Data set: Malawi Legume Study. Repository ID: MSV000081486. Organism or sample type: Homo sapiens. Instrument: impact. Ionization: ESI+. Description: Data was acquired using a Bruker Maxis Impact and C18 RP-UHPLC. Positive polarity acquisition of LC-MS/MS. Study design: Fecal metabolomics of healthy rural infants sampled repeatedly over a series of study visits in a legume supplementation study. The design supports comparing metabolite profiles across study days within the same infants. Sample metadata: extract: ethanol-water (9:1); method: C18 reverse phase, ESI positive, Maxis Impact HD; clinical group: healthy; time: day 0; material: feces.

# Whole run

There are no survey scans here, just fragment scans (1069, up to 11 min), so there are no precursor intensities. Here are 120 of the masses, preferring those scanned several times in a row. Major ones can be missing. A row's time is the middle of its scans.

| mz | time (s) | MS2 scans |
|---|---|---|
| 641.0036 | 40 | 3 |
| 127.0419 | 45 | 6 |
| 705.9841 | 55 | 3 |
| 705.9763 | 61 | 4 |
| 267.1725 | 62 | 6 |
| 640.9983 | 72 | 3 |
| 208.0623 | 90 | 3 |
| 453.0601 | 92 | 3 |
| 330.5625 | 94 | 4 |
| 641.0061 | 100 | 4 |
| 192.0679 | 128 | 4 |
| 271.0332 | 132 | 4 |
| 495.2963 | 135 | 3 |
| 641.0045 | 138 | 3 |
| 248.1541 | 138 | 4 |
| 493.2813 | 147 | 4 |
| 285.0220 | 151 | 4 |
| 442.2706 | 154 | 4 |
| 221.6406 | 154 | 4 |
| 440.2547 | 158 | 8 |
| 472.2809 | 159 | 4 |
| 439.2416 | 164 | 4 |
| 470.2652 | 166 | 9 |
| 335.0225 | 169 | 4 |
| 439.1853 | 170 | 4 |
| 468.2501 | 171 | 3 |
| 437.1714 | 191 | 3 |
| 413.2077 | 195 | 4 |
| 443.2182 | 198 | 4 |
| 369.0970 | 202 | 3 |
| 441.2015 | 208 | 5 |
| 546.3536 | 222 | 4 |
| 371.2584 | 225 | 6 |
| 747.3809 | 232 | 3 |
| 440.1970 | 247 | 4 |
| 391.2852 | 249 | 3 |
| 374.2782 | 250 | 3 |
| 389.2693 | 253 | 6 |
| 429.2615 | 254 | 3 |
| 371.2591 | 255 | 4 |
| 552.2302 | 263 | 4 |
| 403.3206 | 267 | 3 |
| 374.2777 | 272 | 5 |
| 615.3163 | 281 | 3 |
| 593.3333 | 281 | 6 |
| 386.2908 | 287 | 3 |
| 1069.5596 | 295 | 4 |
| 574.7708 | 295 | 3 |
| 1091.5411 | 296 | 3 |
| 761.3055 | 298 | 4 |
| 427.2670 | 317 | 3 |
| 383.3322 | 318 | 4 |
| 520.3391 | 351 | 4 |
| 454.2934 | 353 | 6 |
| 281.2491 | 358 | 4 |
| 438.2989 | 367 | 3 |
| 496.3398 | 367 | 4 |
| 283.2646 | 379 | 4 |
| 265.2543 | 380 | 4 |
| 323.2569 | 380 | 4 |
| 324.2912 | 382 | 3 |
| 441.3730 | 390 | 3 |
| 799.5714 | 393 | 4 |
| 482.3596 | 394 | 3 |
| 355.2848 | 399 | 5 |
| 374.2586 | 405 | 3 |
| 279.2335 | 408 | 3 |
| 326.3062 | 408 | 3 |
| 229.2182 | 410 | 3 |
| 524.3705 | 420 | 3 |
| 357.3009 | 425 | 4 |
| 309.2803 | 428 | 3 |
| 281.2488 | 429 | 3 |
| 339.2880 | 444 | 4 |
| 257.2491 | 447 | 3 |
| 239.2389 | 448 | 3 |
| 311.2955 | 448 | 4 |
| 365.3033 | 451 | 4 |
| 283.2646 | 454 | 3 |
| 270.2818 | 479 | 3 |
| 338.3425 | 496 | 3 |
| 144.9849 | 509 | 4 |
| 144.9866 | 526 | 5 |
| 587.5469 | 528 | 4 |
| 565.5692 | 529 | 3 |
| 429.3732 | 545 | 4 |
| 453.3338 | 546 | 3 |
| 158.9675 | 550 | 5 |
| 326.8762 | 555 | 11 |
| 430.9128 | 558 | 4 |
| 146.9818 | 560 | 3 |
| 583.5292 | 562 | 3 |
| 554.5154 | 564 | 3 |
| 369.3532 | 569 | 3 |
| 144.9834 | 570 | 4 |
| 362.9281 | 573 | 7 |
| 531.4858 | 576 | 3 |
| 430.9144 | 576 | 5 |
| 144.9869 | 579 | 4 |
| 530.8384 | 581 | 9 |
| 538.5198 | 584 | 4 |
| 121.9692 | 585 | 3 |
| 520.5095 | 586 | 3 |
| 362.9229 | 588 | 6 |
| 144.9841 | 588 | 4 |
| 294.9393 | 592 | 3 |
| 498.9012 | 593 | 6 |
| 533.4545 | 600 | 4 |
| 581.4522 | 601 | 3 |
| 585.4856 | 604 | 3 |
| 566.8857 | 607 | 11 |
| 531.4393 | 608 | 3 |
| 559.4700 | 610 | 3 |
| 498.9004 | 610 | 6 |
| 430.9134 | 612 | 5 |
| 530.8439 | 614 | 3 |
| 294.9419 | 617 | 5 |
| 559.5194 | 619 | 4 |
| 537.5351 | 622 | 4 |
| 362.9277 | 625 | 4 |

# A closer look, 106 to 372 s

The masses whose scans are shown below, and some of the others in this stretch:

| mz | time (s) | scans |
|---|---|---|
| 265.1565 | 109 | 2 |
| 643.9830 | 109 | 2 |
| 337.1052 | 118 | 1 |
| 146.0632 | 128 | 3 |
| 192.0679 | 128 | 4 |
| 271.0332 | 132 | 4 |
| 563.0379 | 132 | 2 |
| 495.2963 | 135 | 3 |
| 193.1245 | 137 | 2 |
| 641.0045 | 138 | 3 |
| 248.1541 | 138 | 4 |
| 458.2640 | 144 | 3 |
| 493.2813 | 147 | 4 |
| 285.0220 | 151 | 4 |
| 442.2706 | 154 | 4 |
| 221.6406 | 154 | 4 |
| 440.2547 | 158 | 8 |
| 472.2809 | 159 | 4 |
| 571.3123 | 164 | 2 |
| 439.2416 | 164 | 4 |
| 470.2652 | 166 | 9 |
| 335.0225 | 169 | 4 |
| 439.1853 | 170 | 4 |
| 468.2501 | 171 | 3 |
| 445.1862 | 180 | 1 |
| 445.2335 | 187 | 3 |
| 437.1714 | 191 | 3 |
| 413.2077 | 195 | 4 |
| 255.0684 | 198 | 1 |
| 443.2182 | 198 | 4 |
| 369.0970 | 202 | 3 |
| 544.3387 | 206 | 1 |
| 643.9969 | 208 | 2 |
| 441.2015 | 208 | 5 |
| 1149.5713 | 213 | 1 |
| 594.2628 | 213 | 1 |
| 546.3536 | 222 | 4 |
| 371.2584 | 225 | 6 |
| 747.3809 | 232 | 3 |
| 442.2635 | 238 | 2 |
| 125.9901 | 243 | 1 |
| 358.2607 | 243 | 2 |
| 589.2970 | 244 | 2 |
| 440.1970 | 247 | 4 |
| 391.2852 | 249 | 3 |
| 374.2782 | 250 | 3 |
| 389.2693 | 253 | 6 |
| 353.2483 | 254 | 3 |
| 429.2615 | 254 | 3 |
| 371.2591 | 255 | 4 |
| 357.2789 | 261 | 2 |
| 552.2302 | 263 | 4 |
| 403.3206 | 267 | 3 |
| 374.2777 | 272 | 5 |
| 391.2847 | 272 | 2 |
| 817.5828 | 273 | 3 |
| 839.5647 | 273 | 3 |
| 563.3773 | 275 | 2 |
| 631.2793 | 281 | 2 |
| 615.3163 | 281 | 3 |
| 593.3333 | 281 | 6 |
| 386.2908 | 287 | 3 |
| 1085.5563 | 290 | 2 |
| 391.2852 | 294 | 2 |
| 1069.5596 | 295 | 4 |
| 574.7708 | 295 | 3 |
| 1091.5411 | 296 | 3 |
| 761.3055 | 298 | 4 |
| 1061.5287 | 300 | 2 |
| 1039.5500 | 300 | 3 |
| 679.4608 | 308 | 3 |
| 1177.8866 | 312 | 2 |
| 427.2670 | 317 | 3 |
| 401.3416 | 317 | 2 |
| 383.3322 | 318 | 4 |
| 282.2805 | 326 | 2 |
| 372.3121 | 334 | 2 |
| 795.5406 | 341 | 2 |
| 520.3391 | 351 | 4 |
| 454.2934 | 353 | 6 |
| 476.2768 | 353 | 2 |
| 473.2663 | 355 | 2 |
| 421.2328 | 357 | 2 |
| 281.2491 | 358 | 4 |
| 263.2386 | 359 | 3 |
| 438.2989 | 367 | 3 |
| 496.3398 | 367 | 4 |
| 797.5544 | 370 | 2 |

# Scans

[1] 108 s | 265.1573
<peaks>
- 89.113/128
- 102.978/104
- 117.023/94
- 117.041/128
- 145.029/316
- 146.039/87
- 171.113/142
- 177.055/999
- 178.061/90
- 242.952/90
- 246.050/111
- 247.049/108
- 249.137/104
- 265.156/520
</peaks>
[M+H]+ of C14H20N2O3; best candidate, uncertain: Feruloylputrescine, COc1cc(C=CC(=O)NCCCCN)ccc1O. A better scan would help confirm this. (p = 0.60).
Chance of each structure for C14H20N2O3 [M+H]+: Feruloylputrescine, COc1cc(C=CC(=O)NCCCCN)ccc1O, p=0.60 | COc1ccc(C=CC(=O)NCCCCN)cc1O, p=0.08 | none of these, p=0.32
Fragment ions: 145.029 = C9H5O2+ | 171.113 = C8H15N2O2+ loss of C6H6O | 177.055 = C10H9O3+ loss of C4H12N2 | 265.156 = C14H21N2O3+ precursor

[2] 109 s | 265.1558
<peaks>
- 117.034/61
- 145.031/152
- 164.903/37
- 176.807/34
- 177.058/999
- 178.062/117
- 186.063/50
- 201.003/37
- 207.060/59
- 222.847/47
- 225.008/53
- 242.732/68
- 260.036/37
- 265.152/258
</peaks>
The ion is C14H21N2O3+. A better scan would help confirm this. Some main peaks are unassigned, so the spectrum may be mixed.

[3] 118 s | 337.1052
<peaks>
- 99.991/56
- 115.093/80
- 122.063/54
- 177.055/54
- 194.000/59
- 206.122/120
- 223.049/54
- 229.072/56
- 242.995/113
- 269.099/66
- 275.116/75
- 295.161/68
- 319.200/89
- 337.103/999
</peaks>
Tentative composition C18H18NaO5+. Another ion of the same compound would help confirm this.

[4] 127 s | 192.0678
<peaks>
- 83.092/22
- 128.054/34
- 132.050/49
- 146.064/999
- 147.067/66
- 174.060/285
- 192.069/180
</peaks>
Ion C7H14NO3S+, likely [M+H]+ of C7H13NO3S; structure open. A better scan would help confirm this. (p = 0.70).
Fragment ions: 146.064 = C6H12NOS+ loss of CH2O2 | 174.060 = C7H12NO2S+ loss of H2O | 192.069 = C7H14NO3S+ precursor

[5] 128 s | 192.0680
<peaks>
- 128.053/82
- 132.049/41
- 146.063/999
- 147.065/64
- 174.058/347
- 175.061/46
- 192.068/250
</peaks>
Ion C7H14NO3S+, likely [M+H]+ of C7H13NO3S; structure open. (p = 0.81).
Fragment ions: 128.053 = C6H10NS+ loss of CH2O2 + H2O | 132.049 = C5H10NOS+ loss of C2H4O2 | 146.063 = C6H12NOS+ loss of CH2O2 | 174.058 = C7H12NO2S+ loss of H2O | 192.068 = C7H14NO3S+ precursor

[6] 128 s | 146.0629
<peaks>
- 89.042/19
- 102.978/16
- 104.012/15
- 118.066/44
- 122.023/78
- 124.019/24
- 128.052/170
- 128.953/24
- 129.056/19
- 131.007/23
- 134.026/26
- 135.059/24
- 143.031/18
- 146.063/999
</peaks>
Tentative composition C6H12NOS+. A better scan would help confirm this.

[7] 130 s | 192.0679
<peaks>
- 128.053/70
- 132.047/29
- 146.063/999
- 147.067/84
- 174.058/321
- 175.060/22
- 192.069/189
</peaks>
Ion C7H14NO3S+, likely [M+H]+ of C7H13NO3S; structure open. (p = 0.81).
Fragment ions: 128.053 = C6H10NS+ loss of CH2O2 + H2O | 146.063 = C6H12NOS+ loss of CH2O2 | 174.058 = C7H12NO2S+ loss of H2O | 192.069 = C7H14NO3S+ precursor

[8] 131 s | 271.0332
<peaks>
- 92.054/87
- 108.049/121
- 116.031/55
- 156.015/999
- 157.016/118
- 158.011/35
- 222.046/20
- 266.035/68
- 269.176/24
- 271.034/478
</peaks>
The ion is C9H11N4O2S2+. A better scan would help confirm this.

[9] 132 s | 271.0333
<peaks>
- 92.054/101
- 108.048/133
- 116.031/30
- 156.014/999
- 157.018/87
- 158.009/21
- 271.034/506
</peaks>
[M+H]+, C9H10N4O2S2, Cc1nnc(NS(=O)(=O)c2ccc(N)cc2)s1, sulfamethizole [level 2].
Fragment ions: 158.009 = C6H8NS2+ loss of C3H3N3O2 | 271.034 = C9H11N4O2S2+ precursor

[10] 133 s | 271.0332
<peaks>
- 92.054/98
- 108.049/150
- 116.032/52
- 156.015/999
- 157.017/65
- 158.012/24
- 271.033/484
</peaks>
sulfamethizole, Cc1nnc(NS(=O)(=O)c2ccc(N)cc2)s1; C9H10N4O2S2, [M+H]+. No standard was run.

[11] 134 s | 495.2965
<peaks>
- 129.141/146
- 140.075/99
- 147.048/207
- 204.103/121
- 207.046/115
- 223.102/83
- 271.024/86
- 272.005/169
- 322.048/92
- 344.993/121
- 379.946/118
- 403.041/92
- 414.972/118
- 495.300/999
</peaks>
The ion is C28H39N4O4+. A better scan would help confirm this.

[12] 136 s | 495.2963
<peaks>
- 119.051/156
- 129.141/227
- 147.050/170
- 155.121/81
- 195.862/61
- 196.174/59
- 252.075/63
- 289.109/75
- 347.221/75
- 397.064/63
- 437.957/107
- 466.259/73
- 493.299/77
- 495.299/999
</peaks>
The ion is C28H39N4O4+. A better scan would help confirm this.

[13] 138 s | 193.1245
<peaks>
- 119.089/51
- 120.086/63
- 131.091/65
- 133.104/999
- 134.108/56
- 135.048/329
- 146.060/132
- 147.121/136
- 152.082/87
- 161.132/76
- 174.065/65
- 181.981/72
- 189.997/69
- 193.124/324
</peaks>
Precursor loses C2H4O2 to 133.104. No confident formula. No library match.

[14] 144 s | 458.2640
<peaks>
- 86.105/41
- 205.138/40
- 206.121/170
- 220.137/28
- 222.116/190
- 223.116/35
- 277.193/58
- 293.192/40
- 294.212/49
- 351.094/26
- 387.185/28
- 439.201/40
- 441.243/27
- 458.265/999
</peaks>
The ion is C25H36N3O5+. A better scan would help confirm this.

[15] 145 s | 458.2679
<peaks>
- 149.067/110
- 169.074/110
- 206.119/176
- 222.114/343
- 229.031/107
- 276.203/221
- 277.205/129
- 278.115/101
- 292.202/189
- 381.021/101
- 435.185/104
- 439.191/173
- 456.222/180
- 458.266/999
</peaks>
Tentative composition C25H36N3O5+. A better scan would help confirm this.

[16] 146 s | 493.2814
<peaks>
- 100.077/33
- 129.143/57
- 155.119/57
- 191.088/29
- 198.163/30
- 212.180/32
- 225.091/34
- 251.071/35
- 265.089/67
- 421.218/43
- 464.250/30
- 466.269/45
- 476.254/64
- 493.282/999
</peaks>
[M+H]+ of C28H36N4O4; a weak lead is O=C1C2c3cc(ccc3OC2c2ccc(O)cc2)C2CC(O)=NCCCN1CCCCNCCCN2 or something close to it. A better scan would help confirm this. (p = 0.51).
Chance of each structure for C28H36N4O4 [M+H]+: O=C1C2c3cc(ccc3OC2c2ccc(O)cc2)C2CC(O)=NCCCN1CCCCNCCCN2, p=0.38 | O=C1CC2NCCCNCCCCN(CCCN1)C(=O)C1c3c(cccc32)OC1c1ccc(O)cc1, p=0.11 | O=C1CC2NCCCNCCCCN(CCCN1)C(=O)C=Cc1ccc(O)c(c1)Oc1ccc2cc1, p=0.05 | none of these, p=0.46
Fragment ions: 100.077 = C5H10NO+ | 225.091 = C15H13O2+ | 251.071 = C16H11O3+ | 466.269 = C27H36N3O4+ loss of HCN | 476.254 = C28H34N3O4+ loss of NH3 | 493.282 = C28H37N4O4+ precursor

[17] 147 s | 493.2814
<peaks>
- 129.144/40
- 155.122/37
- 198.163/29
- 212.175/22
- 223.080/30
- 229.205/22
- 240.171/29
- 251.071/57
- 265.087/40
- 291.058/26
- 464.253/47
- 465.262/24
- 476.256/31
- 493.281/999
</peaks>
[M+H]+ of C28H36N4O4; a weak lead is O=C1C2c3cc(ccc3OC2c2ccc(O)cc2)C2CC(O)=NCCCN1CCCCNCCCN2 or something close to it. A better scan would help confirm this. (p = 0.51).
Chance of each structure for C28H36N4O4 [M+H]+: O=C1C2c3cc(ccc3OC2c2ccc(O)cc2)C2CC(O)=NCCCN1CCCCNCCCN2, p=0.38 | O=C1CC2NCCCNCCCCN(CCCN1)C(=O)C1c3c(cccc32)OC1c1ccc(O)cc1, p=0.11 | O=C1CC2NCCCNCCCCN(CCCN1)C(=O)C=Cc1ccc(O)c(c1)Oc1ccc2cc1, p=0.05 | none of these, p=0.46
Fragment ions: 212.175 = C11H22N3O+ | 240.171 = C12H22N3O2+ | 251.071 = C16H11O3+ | 265.087 = C17H13O3+ | 464.253 = C27H34N3O4+ loss of CH3N | 476.256 = C28H34N3O4+ loss of NH3 | 493.281 = C28H37N4O4+ precursor

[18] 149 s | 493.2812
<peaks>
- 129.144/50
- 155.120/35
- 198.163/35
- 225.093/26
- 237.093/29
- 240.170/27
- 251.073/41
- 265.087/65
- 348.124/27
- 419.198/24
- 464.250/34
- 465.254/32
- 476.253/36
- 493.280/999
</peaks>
[M+H]+ of C28H36N4O4; a weak lead is O=C1C2c3cc(ccc3OC2c2ccc(O)cc2)C2CC(O)=NCCCN1CCCCNCCCN2 or something close to it. A better scan would help confirm this. (p = 0.51).
Chance of each structure for C28H36N4O4 [M+H]+: O=C1C2c3cc(ccc3OC2c2ccc(O)cc2)C2CC(O)=NCCCN1CCCCNCCCN2, p=0.34 | O=C1CC2NCCCNCCCCN(CCCN1)C(=O)C1c3c(cccc32)OC1c1ccc(O)cc1, p=0.10 | O=C1CC2NCCCNCCCCN(CCCN1)C(=O)C=Cc1ccc(O)c(c1)Oc1ccc2cc1, p=0.05 | none of these, p=0.51
Fragment ions: 225.093 = C15H13O2+ | 240.170 = C12H22N3O2+ | 265.087 = C17H13O3+ | 348.124 = C21H18NO4+ loss of C7H19N3 | 419.198 = C25H27N2O4+ loss of C3H10N2 | 476.253 = C28H34N3O4+ loss of NH3 | 493.280 = C28H37N4O4+ precursor

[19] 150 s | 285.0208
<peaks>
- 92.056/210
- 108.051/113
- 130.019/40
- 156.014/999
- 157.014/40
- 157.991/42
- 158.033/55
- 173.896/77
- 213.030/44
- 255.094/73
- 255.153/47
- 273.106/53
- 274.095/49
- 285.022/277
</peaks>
The ion is C10H10ClN4O2S+. Some main peaks are unassigned, so the spectrum may be mixed.

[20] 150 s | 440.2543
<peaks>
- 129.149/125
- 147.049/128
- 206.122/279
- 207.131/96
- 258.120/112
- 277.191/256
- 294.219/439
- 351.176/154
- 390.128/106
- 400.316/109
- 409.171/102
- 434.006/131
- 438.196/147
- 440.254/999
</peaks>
Tentative composition C25H34N3O4+.

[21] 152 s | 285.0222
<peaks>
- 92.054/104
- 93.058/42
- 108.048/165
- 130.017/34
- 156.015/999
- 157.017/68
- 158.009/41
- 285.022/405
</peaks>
Level 2: Sulfachloropyridazine | C10H9ClN4O2S | [M+H]+ | Nc1ccc(S(=O)(=O)Nc2ccc(Cl)nn2)cc1 The isomer Sulfaclozine (Nc1ccc(S(=O)(=O)Nc2cncc(Cl)n2)cc1) fits about as well.
Fragment ions: 130.017 = C4H5ClN3+ loss of C6H5NO2S | 285.022 = C10H10ClN4O2S+ precursor

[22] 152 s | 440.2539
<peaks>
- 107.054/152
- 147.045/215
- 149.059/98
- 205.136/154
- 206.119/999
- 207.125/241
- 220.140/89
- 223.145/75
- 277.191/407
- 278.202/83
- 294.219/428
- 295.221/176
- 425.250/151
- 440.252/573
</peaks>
Ion C25H34N3O4+, likely [M+H]+ of C25H33N3O4; structure open. (p = 0.92).
Chance of each structure for C25H33N3O4 [M+H]+: O=C(C=Cc1ccc(O)cc1)NCCCCNCCCNC(=O)CCc1ccc(O)cc1 (in silico), p=0.16 | none of these, p=0.84
Fragment ions: 147.045 = C9H7O2+ | 149.059 = C9H9O2+ | 206.119 = C12H16NO2+ | 223.145 = C12H19N2O2+ | 277.191 = C16H25N2O2+ loss of C9H9NO2 | 440.252 = C25H34N3O4+ precursor

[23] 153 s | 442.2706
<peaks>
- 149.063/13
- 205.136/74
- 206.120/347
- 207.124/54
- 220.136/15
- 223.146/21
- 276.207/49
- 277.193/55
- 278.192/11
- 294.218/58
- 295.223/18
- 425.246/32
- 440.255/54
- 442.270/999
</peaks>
Tentative composition C25H36N3O4+. A better scan would help confirm this.

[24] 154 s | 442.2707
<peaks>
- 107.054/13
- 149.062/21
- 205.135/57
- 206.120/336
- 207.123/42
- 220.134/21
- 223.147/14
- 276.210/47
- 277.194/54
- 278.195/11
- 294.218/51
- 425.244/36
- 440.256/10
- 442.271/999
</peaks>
Ion C25H36N3O4+, likely [M+H]+ of C25H35N3O4; structure open.

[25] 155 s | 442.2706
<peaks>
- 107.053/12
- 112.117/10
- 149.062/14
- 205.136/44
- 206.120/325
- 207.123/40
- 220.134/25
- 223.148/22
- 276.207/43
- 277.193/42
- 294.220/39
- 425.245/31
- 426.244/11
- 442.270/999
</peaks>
Ion C25H36N3O4+, likely [M+H]+ of C25H35N3O4; structure open.

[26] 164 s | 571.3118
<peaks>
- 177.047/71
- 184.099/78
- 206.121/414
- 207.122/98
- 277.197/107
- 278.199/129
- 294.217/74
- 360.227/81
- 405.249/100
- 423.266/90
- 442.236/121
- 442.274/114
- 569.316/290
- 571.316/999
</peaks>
No confident formula. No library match.

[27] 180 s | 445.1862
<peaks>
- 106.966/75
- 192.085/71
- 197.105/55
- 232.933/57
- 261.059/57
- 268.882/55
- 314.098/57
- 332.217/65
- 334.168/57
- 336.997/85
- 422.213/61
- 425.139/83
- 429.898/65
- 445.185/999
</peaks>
Tentative composition C22H30NaO8+. Another ion of the same compound would help confirm this.

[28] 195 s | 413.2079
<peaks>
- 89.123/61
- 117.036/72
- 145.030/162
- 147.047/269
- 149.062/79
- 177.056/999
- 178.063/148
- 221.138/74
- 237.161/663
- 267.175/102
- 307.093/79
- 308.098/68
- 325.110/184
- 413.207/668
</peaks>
Ion C23H29N2O5+, likely [M+H]+ of C23H28N2O5; structure open. (p = 0.95).
Fragment ions: 237.161 = C13H21N2O2+ loss of C10H8O3 | 267.175 = C19H23O+ loss of C4H6N2O4 | 325.110 = C19H17O5+ loss of C4H12N2 | 413.207 = C23H29N2O5+ precursor

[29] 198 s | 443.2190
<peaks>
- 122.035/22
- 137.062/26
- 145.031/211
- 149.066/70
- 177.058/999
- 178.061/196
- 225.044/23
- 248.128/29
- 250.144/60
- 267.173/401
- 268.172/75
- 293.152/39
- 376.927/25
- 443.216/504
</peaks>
The ion is C24H31N2O6+. (p = 0.98).
Fragment ions: 250.144 = C14H20NO3+ loss of C10H11NO3 | 267.173 = C19H23O+ loss of C5H8N2O5 | 268.172 = C18H22NO+ loss of C6H9NO5 | 443.216 = C24H31N2O6+ precursor

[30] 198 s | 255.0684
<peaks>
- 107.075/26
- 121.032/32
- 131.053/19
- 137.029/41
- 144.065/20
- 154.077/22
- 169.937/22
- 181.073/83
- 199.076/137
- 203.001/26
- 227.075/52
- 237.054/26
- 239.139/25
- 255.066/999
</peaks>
Precursor loses CO to 227.075. No confident formula. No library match.

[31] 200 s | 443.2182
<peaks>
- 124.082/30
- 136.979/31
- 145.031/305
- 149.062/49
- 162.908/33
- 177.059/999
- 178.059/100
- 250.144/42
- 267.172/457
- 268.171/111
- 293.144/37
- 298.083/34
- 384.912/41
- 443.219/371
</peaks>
The ion is C24H31N2O6+. (p = 0.95). Class: Cinnamic acids and derivatives.
Fragment ions: 250.144 = C14H20NO3+ loss of C10H11NO3 | 267.172 = C14H23N2O3+ loss of C10H8O3 | 268.171 = C18H22NO+ loss of C6H9NO5 | 443.219 = C24H31N2O6+ precursor

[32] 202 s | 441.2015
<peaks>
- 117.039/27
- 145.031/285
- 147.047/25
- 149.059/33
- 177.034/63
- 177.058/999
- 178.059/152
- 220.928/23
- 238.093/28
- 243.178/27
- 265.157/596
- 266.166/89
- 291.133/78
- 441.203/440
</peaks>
Tentative: Diferuloyl putrescine (C24H28N2O6, [M+H]+), COc1cc(C=CC(=O)NCCCCNC(=O)C=Cc2ccc(O)c(OC)c2)ccc1O, or a close isomer. Belongs to Benzenoids > Phenols.
Fragment ions: 149.059 = C9H9O2+ | 441.203 = C24H29N2O6+ precursor

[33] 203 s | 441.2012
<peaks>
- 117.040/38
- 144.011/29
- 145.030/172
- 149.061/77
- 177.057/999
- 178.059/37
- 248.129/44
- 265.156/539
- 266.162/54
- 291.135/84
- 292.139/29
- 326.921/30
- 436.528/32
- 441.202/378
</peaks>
Ion C24H29N2O6+, likely [M+H]+ of C24H28N2O6; structure open. (p = 0.93). Class: Cinnamic acids and derivatives.
Fragment ions: 145.030 = C9H5O2+ | 248.129 = C14H18NO3+ loss of C10H11NO3 | 265.156 = C14H21N2O3+ loss of C10H8O3 | 291.135 = C15H19N2O4+ loss of C9H10O2 | 441.202 = C24H29N2O6+ precursor

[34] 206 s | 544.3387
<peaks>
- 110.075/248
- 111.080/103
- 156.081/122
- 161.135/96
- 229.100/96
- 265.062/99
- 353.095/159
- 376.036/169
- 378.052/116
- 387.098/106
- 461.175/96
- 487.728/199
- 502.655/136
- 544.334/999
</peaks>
Tentative composition C30H46N3O6+. A better scan would help confirm this.

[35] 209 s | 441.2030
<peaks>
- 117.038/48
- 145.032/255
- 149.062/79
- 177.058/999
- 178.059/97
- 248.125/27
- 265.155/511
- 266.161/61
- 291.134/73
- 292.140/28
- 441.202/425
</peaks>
Neutral formula C24H28N2O6 ([M+H]+); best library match Diferuloyl putrescine, SMILES c1(OC)cc(C=CC(=O)NCCCCNC(=O)C=Cc2ccc(O)c(OC)c2)ccc1O. Stereochemistry is not determined. (Benzenoids > Phenols).
Fragment ions: 265.155 = C14H21N2O3+ (*NCCCCNC(=O)C=Cc1ccc(O)c(OC)c1) | 291.134 = C15H19N2O4+ (*C(=O)NCCCCNC(=O)C=Cc1ccc(O)c(OC)c1) | 441.202 = C24H29N2O6+ precursor

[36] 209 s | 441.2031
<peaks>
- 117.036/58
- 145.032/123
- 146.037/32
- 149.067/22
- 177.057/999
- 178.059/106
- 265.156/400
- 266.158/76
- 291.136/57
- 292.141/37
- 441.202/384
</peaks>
Tentative: Diferuloyl putrescine (C24H28N2O6, [M+H]+), COc1cc(C=CC(=O)NCCCCNC(=O)C=Cc2ccc(O)c(OC)c2)ccc1O, or a close isomer.
Fragment ions: 265.156 = C14H21N2O3+ loss of C10H8O3 | 291.136 = C15H19N2O4+ loss of C9H10O2 | 441.202 = C24H29N2O6+ precursor

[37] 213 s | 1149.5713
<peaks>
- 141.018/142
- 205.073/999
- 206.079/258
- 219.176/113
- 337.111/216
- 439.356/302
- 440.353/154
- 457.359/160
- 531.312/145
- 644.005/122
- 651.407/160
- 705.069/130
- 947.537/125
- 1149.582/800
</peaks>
Tentative composition C55H89O25+.

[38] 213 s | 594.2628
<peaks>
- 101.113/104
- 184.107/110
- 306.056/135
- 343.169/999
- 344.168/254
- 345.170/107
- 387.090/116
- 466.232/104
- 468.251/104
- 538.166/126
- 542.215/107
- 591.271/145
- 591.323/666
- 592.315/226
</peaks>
Tentative composition C33H37N3NaO6+. Another ion of the same compound would help confirm this. (p = 0.76).
Fragment ions: 184.107 = C6H15N3NaO2+ | 387.090 = C23H15O6+

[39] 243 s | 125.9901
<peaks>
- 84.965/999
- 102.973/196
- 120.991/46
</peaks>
Reads as inorganic or metal-containing ion. (p = 0.80)

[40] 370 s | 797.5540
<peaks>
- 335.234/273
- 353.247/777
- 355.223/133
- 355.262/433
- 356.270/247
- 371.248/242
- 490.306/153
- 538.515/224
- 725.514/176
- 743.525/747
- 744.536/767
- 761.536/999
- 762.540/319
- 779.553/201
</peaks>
Precursor loses 2 H2O to 761.536, 3 H2O to 743.525. No confident formula. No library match.

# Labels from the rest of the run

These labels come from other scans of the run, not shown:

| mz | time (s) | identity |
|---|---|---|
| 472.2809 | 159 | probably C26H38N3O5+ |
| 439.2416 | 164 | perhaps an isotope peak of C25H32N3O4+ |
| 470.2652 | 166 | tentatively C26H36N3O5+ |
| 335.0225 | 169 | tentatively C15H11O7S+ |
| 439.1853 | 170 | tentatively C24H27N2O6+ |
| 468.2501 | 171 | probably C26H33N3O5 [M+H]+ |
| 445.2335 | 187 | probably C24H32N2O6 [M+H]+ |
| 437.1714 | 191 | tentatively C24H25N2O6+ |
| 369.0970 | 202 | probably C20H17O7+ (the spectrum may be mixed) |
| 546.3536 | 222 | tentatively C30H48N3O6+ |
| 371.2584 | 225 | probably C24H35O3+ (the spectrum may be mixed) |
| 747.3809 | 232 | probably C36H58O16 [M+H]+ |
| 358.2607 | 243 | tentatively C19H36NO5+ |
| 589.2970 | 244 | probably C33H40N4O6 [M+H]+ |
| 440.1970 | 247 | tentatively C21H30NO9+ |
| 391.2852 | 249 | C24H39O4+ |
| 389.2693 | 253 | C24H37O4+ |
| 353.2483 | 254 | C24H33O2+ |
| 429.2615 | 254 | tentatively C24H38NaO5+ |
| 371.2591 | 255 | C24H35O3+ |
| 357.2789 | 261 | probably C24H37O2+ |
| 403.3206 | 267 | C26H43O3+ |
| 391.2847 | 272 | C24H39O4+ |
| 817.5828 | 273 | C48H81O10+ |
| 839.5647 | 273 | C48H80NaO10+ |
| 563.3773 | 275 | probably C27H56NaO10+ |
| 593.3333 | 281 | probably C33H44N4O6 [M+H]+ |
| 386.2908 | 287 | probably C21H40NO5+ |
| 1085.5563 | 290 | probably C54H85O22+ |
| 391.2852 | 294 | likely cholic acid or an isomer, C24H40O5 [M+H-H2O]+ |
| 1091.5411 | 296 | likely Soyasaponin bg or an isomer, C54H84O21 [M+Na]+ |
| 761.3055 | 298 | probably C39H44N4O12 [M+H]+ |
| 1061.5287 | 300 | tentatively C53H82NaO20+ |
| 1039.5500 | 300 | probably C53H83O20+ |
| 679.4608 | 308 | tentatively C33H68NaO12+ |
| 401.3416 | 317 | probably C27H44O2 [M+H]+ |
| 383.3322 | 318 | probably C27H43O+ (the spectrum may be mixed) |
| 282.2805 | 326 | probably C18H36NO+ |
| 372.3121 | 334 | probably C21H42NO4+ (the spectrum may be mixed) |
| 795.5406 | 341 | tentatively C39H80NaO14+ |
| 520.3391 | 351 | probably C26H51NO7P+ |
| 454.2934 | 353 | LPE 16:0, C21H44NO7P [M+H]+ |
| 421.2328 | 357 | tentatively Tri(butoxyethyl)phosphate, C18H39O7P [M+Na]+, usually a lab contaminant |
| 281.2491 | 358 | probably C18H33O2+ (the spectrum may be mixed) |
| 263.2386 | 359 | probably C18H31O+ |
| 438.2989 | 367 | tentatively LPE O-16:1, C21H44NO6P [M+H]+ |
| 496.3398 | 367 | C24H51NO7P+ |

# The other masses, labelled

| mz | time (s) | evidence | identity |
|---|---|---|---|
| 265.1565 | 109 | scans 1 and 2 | tentatively Feruloylputrescine, C14H20N2O3 [M+H]+ |
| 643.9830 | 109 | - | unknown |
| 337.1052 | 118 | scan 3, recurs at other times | tentatively C18H18NaO5+ (perhaps background, or a peak's tail) |
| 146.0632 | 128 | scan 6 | tentatively C6H12NOS+ |
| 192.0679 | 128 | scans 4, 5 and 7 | probably C7H13NO3S [M+H]+ |
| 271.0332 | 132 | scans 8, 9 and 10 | putatively sulfamethizole, C9H10N4O2S2 [M+H]+, often an added standard |
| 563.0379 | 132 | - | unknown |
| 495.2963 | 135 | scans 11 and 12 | probably C28H39N4O4+ |
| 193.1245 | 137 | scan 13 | unknown |
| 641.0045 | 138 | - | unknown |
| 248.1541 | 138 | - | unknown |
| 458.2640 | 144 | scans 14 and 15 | probably C25H36N3O5+ |
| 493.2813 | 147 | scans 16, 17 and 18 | tentatively O=C1C2c3cc(ccc3OC2c2ccc(O)cc2)C2CC(O)=NCCCN1CCCCNCCCN2 or an isomer, C28H36N4O4 [M+H]+ |
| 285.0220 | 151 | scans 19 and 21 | putatively Sulfachloropyridazine or an isomer, C10H9ClN4O2S [M+H]+, often an added standard |
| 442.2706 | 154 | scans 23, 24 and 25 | probably C25H35N3O4 [M+H]+ |
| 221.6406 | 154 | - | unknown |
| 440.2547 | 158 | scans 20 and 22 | probably C25H33N3O4 [M+H]+ |
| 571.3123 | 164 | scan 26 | unknown |
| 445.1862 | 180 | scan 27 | tentatively C22H30NaO8+ |
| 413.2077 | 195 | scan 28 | probably C23H28N2O5 [M+H]+ |
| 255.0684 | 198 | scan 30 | unknown |
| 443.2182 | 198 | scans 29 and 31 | C24H31N2O6+ |
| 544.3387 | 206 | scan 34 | tentatively C30H46N3O6+ |
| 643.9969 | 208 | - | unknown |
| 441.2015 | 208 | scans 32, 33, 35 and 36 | putatively Diferuloyl putrescine, C24H28N2O6 [M+H]+ |
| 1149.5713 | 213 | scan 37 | tentatively C55H89O25+ |
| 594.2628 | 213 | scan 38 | tentatively C33H37N3NaO6+ |
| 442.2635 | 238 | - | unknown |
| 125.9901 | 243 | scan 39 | probably an inorganic or metal-containing ion |
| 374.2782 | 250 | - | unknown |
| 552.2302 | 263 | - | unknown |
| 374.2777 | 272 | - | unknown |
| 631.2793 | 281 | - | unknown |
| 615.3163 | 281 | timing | probably [M+Na]+ of the molecule that gives 593.3333 (C33H44N4O6) |
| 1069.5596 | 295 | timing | probably [M+H]+ of the molecule that gives 1091.5411 (likely Soyasaponin bg or an isomer) |
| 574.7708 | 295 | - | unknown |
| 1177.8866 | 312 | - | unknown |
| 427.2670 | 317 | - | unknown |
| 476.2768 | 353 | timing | probably [M+Na]+ of the molecule that gives 454.2934 (LPE 16:0) |
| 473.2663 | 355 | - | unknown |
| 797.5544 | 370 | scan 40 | unknown |

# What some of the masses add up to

- At 281 s, 2 masses probably come from one molecule, C33H44N4O6: 593.3333 [M+H]+ and 615.3163 [M+Na]+.
- At 296 s, 2 masses probably come from one molecule, likely Soyasaponin bg or an isomer (C54H84O21): 1091.5411 [M+Na]+ and 1069.5596 [M+H]+.
- At 353 s, 2 masses probably come from one molecule, LPE 16:0 (C21H44NO7P): 454.2934 [M+H]+ and 476.2768 [M+Na]+.